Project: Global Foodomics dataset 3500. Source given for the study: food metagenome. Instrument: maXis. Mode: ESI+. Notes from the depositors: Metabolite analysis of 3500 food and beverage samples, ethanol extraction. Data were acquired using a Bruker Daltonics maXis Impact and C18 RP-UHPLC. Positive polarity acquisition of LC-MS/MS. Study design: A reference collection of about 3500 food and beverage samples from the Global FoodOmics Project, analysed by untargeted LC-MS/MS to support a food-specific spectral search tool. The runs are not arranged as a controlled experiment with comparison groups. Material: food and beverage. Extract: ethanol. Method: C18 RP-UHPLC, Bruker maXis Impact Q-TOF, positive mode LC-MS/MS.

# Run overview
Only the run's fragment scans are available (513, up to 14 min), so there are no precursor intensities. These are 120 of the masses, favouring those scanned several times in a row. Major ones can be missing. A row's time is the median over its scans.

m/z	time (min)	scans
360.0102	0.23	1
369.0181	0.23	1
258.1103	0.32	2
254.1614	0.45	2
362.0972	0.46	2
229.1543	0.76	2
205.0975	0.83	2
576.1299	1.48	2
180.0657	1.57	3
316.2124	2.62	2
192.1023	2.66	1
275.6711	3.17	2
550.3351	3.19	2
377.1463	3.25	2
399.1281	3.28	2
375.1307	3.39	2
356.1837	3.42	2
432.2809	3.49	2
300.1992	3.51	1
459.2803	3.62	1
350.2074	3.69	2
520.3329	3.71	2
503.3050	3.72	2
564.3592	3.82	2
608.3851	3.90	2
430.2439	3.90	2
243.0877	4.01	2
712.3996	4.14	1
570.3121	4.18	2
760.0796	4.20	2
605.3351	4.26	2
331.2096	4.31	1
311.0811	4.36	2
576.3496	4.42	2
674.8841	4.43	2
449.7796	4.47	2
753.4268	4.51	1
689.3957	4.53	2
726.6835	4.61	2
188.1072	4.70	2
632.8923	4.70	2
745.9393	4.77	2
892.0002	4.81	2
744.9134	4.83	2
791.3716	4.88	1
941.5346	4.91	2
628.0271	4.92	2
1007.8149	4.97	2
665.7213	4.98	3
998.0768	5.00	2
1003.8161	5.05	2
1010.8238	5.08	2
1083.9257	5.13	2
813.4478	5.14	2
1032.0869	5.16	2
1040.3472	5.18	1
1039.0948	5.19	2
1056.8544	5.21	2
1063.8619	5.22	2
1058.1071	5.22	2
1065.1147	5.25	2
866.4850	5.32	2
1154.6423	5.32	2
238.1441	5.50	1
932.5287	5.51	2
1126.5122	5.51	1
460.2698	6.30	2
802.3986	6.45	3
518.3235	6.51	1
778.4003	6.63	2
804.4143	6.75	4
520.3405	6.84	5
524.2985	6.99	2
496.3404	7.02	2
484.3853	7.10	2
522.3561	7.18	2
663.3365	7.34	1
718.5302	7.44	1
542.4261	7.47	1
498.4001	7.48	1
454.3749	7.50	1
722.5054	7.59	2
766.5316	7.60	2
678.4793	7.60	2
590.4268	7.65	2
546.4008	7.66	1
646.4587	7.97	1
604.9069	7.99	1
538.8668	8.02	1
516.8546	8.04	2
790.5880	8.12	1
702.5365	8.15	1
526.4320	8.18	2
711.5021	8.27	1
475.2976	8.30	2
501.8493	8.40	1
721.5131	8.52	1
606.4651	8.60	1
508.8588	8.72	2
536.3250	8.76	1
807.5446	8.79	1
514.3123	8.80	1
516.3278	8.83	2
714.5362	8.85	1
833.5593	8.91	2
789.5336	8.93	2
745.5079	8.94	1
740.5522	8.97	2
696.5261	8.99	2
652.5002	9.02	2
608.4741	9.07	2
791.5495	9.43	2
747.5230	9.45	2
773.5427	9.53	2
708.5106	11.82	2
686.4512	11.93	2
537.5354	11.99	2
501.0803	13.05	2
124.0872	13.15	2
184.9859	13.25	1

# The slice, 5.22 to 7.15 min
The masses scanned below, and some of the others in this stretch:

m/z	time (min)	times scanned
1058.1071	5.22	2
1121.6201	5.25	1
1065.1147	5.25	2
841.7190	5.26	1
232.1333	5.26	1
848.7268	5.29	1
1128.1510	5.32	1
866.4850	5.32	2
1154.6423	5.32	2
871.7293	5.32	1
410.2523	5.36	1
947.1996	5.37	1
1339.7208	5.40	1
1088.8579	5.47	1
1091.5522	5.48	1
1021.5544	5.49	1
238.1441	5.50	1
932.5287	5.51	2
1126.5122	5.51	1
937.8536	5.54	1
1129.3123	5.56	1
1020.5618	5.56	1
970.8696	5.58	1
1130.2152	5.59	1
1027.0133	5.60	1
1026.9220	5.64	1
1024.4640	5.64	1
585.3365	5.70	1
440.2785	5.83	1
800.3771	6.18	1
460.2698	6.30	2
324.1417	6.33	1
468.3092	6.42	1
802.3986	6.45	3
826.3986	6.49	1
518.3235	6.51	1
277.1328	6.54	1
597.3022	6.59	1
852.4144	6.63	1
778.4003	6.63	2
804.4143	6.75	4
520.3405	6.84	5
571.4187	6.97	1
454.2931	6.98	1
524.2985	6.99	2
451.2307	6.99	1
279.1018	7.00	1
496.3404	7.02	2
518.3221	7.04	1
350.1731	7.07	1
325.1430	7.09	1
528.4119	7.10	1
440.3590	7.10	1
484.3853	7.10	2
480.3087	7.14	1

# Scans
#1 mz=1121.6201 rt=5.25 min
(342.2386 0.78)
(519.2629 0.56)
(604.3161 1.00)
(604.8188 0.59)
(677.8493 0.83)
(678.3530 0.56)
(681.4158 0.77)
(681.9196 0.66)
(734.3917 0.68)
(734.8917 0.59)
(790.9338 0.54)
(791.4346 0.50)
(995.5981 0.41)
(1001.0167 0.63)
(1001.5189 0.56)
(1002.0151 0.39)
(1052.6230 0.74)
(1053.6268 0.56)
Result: No annotation.

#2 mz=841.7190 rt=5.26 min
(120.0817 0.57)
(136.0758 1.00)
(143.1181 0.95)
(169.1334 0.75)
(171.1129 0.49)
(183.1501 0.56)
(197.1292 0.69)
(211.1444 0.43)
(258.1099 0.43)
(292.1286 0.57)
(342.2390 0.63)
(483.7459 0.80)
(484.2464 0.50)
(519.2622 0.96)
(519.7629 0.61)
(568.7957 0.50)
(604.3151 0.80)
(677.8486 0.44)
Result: Small ions: 171.1129 C8H15N2O2+, 143.1181 C7H15N2O+, 136.0758 C8H10NO+. Possible markers: 136.0758 (tyrosine immonium).

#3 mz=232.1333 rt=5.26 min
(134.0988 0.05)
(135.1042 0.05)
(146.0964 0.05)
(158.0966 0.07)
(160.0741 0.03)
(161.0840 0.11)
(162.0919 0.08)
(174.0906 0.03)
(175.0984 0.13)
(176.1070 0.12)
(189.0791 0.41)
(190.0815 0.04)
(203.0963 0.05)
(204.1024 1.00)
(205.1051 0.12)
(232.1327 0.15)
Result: Likely formula C14H17NO2 ([M+H]+, ion C14H18NO2+).
Ranked candidates for C14H17NO2 [M+H]+:
- 17% 6-ethoxy-2,2,4-trimethylquinolin-8-one, CCOC1=CC(=O)C2=NC(C)(C)C=C(C)C2=C1
- 83% other
Annotated peaks:
- 146.0964 C10H12N+ (loss of C4H6O2)
- 158.0966 C11H12N+ (loss of C3H6O2)
- 161.0840 C10H11NO+•
- 162.0919 C10H12NO+ (loss of C4H6O)
- 176.1070 C11H14NO+ (loss of C3H4O)
- 189.0791 C11H11NO2+•
- 204.1024 C12H14NO2+ (loss of C2H4)
- 232.1327 C14H18NO2+ precursor

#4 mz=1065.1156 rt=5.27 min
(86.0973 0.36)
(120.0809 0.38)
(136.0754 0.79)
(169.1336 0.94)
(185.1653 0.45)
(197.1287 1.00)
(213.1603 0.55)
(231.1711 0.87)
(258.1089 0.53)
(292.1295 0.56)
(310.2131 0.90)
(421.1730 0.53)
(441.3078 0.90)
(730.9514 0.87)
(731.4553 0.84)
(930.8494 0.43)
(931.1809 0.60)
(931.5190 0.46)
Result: Small ions: 169.1336 C9H17N2O+, 120.0809 C8H10N+. Possible markers: 120.0809 (phenylalanine immonium).

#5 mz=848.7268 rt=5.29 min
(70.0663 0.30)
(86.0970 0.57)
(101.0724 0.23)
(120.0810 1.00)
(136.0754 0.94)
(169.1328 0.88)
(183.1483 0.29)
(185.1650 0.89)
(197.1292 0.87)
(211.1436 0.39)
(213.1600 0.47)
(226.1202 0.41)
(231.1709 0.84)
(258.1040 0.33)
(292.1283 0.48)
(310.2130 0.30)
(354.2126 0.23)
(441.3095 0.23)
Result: Small ions: 120.0810 C8H10N+, 86.0970 C5H12N+. Possible markers: 120.0810 (phenylalanine immonium), 86.0970 (leucine or isoleucine immonium).

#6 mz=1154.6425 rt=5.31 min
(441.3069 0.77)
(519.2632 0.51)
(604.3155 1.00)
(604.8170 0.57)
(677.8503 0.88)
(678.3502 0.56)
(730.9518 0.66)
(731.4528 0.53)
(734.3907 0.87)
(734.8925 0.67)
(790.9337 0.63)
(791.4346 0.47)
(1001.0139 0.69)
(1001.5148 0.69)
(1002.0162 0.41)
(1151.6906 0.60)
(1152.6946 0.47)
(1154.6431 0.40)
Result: Unassigned.

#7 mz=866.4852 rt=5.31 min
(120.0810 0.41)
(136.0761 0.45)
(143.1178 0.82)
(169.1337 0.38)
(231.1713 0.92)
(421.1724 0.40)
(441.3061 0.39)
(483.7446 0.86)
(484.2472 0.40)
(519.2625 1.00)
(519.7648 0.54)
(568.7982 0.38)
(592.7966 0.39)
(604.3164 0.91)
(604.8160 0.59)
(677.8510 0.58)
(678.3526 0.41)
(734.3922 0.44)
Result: Small ions: 169.1337 C9H17N2O+, 143.1178 C7H15N2O+, 136.0761 C8H10NO+, 120.0810 C8H10N+. Possible markers: 136.0761 (tyrosine immonium), 120.0810 (phenylalanine immonium).

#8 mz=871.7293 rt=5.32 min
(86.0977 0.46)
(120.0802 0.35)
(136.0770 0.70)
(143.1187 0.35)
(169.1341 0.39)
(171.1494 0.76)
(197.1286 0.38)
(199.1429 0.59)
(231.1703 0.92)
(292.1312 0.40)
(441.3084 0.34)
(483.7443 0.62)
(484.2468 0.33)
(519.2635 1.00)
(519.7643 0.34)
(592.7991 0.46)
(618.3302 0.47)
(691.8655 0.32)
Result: Small ions: 171.1494 C9H19N2O+, 169.1341 C9H17N2O+, 143.1187 C7H15N2O+.

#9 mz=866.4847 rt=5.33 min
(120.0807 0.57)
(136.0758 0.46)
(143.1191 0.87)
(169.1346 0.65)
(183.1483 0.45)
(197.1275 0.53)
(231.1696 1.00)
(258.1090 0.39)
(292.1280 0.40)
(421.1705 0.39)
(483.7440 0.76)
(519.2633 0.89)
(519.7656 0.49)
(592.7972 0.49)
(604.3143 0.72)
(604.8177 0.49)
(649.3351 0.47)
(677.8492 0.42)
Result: Small ions: 136.0758 C8H10NO+, 120.0807 C8H10N+. Possible markers: 136.0758 (tyrosine immonium), 120.0807 (phenylalanine immonium).

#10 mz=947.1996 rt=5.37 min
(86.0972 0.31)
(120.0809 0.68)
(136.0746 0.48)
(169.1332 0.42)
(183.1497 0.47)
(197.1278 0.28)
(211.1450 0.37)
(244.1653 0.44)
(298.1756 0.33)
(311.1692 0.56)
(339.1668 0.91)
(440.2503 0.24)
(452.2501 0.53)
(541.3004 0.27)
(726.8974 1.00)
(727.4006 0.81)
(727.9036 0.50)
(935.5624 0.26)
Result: Small ions: 120.0809 C8H10N+, 86.0972 C5H12N+. Possible markers: 120.0809 (phenylalanine immonium), 86.0972 (leucine or isoleucine immonium).

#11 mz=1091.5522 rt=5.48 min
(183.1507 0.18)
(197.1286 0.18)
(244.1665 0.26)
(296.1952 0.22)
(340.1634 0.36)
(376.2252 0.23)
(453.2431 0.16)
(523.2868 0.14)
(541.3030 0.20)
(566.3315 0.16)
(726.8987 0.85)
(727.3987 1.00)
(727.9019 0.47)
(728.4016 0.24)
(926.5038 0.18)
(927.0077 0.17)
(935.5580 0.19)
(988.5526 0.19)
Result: Unknown.

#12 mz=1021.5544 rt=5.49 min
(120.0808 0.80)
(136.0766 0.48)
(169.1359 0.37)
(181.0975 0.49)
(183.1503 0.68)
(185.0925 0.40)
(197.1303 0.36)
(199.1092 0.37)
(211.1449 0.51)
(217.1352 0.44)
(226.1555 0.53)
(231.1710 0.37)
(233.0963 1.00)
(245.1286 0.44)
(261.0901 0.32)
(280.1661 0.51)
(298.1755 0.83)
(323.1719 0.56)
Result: Small ions: 120.0808 C8H10N+. Possible markers: 120.0808 (phenylalanine immonium).

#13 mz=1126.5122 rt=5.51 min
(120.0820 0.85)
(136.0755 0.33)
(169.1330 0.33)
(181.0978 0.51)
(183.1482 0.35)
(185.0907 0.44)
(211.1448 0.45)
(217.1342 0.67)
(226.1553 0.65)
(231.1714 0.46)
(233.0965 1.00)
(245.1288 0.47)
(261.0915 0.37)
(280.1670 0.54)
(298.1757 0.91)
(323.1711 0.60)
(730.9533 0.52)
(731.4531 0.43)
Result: Not annotated.

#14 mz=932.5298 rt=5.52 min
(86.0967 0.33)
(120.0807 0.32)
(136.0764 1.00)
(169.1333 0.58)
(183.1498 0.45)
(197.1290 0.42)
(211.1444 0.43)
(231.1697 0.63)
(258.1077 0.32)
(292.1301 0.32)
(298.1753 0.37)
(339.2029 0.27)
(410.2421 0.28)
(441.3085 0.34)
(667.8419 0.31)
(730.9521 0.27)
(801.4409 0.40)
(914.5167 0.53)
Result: Small ions: 136.0764 C8H10NO+, 120.0807 C8H10N+, 86.0967 C5H12N+. Possible markers: 136.0764 (tyrosine immonium), 120.0807 (phenylalanine immonium), 86.0967 (leucine or isoleucine immonium).

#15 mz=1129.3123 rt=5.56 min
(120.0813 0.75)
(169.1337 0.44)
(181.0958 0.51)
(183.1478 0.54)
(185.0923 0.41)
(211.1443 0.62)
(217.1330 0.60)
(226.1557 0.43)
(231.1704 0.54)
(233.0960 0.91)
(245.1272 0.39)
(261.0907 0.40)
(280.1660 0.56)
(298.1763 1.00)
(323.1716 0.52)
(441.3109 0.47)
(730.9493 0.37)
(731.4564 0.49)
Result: Small ions: 169.1337 C9H17N2O+, 120.0813 C8H10N+. Possible markers: 120.0813 (phenylalanine immonium).

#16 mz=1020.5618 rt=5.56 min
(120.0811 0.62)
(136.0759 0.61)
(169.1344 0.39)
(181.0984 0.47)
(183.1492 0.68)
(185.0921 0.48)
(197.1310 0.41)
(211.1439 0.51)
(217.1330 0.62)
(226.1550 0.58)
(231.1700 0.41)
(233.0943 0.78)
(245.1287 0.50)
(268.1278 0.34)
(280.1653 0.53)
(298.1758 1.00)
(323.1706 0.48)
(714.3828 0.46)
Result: Small ions: 169.1344 C9H17N2O+, 136.0759 C8H10NO+, 120.0811 C8H10N+. Possible markers: 136.0759 (tyrosine immonium), 120.0811 (phenylalanine immonium).

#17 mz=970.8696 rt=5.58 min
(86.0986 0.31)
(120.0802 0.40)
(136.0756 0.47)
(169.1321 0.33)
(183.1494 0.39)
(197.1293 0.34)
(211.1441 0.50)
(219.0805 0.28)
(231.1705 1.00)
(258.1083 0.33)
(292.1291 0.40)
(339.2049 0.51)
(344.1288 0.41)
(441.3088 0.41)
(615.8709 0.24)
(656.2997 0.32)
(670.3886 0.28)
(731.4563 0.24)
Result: Small ions: 136.0756 C8H10NO+. Possible markers: 136.0756 (tyrosine immonium).

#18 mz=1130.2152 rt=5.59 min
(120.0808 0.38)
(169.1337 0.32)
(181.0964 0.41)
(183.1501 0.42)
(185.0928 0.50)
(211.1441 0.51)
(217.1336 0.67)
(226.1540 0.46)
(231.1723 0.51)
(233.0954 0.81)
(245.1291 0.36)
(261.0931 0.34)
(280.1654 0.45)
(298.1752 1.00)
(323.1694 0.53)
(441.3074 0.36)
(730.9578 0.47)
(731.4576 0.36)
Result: Small ions: 169.1337 C9H17N2O+, 120.0808 C8H10N+. Possible markers: 120.0808 (phenylalanine immonium).

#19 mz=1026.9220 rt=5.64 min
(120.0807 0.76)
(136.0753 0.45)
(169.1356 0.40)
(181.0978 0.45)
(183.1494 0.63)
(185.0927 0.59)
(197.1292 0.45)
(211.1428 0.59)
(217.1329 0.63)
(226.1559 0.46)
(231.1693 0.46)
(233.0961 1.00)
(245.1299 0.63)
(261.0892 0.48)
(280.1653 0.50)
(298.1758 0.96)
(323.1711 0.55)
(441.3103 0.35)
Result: Small ions: 120.0807 C8H10N+. Possible markers: 120.0807 (phenylalanine immonium).

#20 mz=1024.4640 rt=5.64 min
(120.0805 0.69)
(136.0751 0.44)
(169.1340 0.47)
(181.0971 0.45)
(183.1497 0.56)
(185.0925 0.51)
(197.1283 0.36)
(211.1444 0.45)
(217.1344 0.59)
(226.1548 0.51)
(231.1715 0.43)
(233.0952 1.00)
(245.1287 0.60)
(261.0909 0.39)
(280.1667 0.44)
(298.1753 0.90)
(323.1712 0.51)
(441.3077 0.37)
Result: Small ions: 169.1340 C9H17N2O+, 120.0805 C8H10N+. Possible markers: 120.0805 (phenylalanine immonium).

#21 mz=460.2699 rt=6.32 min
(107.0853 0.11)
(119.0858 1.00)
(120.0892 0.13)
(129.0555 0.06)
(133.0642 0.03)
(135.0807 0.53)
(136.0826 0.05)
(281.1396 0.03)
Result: Small ions: 135.0807 C9H11O+, 119.0858 C9H11+, 107.0853 C8H11+. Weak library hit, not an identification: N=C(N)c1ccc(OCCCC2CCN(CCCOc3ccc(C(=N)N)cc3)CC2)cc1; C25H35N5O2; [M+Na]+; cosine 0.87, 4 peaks.

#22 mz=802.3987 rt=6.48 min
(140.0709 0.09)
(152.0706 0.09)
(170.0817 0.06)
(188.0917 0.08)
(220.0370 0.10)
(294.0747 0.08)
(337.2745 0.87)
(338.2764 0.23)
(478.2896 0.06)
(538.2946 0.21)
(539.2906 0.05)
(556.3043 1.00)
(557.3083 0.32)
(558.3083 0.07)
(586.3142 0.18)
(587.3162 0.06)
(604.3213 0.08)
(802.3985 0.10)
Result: Small ions: 170.0817 C8H12NO3+, 152.0706 C8H10NO2+, 140.0709 C7H10NO2+.

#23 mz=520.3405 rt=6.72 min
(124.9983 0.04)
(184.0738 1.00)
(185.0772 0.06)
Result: Likely the lipid LPC 18:2 (C26H50NO7P, [M+H]+).
Annotated peaks:
- 184.0738 C5H15NO4P+

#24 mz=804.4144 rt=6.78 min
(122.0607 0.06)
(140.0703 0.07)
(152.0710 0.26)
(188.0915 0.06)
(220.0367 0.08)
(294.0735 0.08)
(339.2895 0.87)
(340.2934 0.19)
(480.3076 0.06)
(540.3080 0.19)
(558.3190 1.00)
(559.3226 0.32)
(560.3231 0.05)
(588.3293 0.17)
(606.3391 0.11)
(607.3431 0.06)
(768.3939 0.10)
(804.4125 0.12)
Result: Precursor loses 2 H2O to 768.3939. Small ions: 152.0710 C8H10NO2+, 122.0607 C7H8NO+.

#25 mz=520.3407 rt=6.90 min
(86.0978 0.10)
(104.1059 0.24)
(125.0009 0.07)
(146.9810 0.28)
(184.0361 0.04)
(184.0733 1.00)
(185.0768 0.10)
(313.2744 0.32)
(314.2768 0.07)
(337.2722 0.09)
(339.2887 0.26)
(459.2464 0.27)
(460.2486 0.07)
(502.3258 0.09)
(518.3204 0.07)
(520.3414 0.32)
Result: Tentatively the lipid LPC 18:2 (C26H50NO7P, [M+H]+). A better scan would help confirm this.
Annotated peaks:
- 125.0009 C2H6O4P+
- 184.0733 C5H15NO4P+
- 313.2744 C19H37O3+
- 520.3414 C26H51NO7P+ precursor

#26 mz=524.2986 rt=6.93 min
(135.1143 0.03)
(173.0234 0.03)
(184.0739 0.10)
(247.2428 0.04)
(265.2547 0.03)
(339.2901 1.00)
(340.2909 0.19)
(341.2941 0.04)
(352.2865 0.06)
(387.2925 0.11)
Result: Tentatively the lipid LPS 18:1 (C24H46NO9P, [M+H]+).
Annotated peaks:
- 184.0739 C5H15NO4P+
- 339.2901 C21H39O3+
- 352.2865 C21H38NO3+

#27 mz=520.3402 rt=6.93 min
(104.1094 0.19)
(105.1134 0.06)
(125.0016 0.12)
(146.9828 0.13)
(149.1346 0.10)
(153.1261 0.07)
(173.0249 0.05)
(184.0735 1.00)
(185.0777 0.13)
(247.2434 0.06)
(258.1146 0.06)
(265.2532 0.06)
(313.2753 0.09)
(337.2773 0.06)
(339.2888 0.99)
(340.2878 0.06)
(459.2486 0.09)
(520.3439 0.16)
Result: Tentatively the lipid LPC 18:2 (C26H50NO7P, [M+H]+).

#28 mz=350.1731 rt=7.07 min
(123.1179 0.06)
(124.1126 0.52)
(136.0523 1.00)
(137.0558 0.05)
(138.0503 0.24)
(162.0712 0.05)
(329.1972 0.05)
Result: [M+Na]+ of C20H25NO3; best candidate, uncertain: Retrofractamide A, CC(C)CNC(=O)C=CC=CCCC=Cc1ccc2c(c1)OCO2. Class: Benzodioxoles. Another ion of the same compound would help confirm this.
Annotated peaks:
- 123.1179 C9H15+
- 124.1126 C8H14N+
- 136.0523 C8H8O2+•

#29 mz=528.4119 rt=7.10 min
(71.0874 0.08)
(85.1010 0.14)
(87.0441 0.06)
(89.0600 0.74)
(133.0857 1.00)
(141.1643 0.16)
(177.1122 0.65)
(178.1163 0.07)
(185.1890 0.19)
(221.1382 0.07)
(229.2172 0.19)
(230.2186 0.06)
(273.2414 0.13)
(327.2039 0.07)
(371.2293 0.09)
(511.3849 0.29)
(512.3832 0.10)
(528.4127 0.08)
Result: [M+NH4]+ of C26H54O9; a weak lead is CCCCCCCCCCOCCOCCOCCOCCOCCOCCOCCOCCO or something close to it. Class: Organooxygen compounds.
Annotated peaks:
- 85.1010 C6H13+
- 87.0441 C4H7O2+
- 89.0600 C4H9O2+
- 133.0857 C6H13O3+
- 141.1643 C10H21+
- 177.1122 C8H17O4+
- 221.1382 C10H21O5+
- 229.2172 C14H29O2+
- 371.2293 C16H35O9+
- 511.3849 C26H55O9+ (loss of NH3)
- 528.4127 C26H58NO9+ precursor

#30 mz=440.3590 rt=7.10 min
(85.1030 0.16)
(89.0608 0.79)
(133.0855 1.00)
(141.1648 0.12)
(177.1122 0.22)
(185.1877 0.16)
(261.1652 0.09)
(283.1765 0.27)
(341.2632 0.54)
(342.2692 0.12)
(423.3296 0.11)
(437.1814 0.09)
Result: Best ion formula, uncertain: C22H50NO7+. The call may need more than this one scan.
Ranked candidates for C22H46O7 [M+NH4]+:
- 30% CCCCCCCCCCOCCOCCOCCOCCOCCOCCO
- 3% CC(C)CCCCCCCOCCOCCOCCOCCOCCOCCO
- 67% other
Annotated peaks:
- 89.0608 C4H9O2+
- 133.0855 C6H13O3+
- 141.1648 C10H21+
- 177.1122 C8H17O4+
- 283.1765 C12H27O7+

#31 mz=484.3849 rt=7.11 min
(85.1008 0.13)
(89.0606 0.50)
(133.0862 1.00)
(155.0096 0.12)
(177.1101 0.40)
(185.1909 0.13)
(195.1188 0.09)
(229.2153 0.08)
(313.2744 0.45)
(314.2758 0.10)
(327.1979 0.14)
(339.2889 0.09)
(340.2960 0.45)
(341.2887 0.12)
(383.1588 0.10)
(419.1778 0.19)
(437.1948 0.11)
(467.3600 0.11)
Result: Likely formula C24H50O8 ([M+NH4]+, ion C24H54NO8+).

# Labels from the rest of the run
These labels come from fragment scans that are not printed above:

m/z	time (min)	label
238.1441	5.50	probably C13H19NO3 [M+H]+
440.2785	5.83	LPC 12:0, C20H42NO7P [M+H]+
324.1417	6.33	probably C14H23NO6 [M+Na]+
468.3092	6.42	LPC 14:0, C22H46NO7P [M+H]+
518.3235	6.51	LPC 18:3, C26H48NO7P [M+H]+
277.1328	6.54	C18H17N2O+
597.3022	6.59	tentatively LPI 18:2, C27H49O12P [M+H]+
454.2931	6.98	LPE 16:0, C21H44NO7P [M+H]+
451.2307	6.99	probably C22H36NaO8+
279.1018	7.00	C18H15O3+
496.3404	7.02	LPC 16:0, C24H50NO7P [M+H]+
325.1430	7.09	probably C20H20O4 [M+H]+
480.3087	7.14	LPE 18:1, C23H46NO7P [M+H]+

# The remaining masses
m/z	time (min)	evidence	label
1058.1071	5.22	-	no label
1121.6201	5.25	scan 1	no label
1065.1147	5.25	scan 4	no label
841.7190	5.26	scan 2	no label
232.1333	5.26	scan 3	probably C14H17NO2 [M+H]+
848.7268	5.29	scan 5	no label
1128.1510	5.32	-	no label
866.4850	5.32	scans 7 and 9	no label
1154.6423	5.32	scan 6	no label
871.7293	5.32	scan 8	no label
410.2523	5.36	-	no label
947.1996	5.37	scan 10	no label
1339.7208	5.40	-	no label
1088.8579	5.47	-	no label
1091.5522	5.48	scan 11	no label
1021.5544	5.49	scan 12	no label
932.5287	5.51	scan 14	no label
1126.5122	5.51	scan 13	no label
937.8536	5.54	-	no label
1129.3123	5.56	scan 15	no label
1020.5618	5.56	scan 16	no label
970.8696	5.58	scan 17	no label
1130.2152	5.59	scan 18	no label
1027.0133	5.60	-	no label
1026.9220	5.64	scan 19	no label
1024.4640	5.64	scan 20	no label
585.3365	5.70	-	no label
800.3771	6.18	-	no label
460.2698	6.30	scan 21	no label
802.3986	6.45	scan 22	no label
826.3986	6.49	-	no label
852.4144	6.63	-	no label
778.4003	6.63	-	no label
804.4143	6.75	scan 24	no label
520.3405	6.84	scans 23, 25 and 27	likely LPC 18:2, C26H50NO7P [M+H]+
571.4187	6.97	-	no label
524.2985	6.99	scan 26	tentatively LPS 18:1, C24H46NO9P [M+H]+
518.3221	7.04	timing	probably [M+Na]+ of the molecule that gives 496.3404 (LPC 16:0)
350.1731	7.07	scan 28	tentatively Retrofractamide A, C20H25NO3 [M+Na]+
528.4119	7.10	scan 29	tentatively CCCCCCCCCCOCCOCCOCCOCCOCCOCCOCCOCCO or an isomer, C26H54O9 [M+NH4]+, usually a lab contaminant
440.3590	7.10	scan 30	tentatively C22H50NO7+
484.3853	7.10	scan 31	probably C24H50O8 [M+NH4]+

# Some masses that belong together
- At 7.02 min, 2 masses probably come from one molecule, LPC 16:0 (C24H50NO7P): 496.3404 [M+H]+ and 518.3221 [M+Na]+.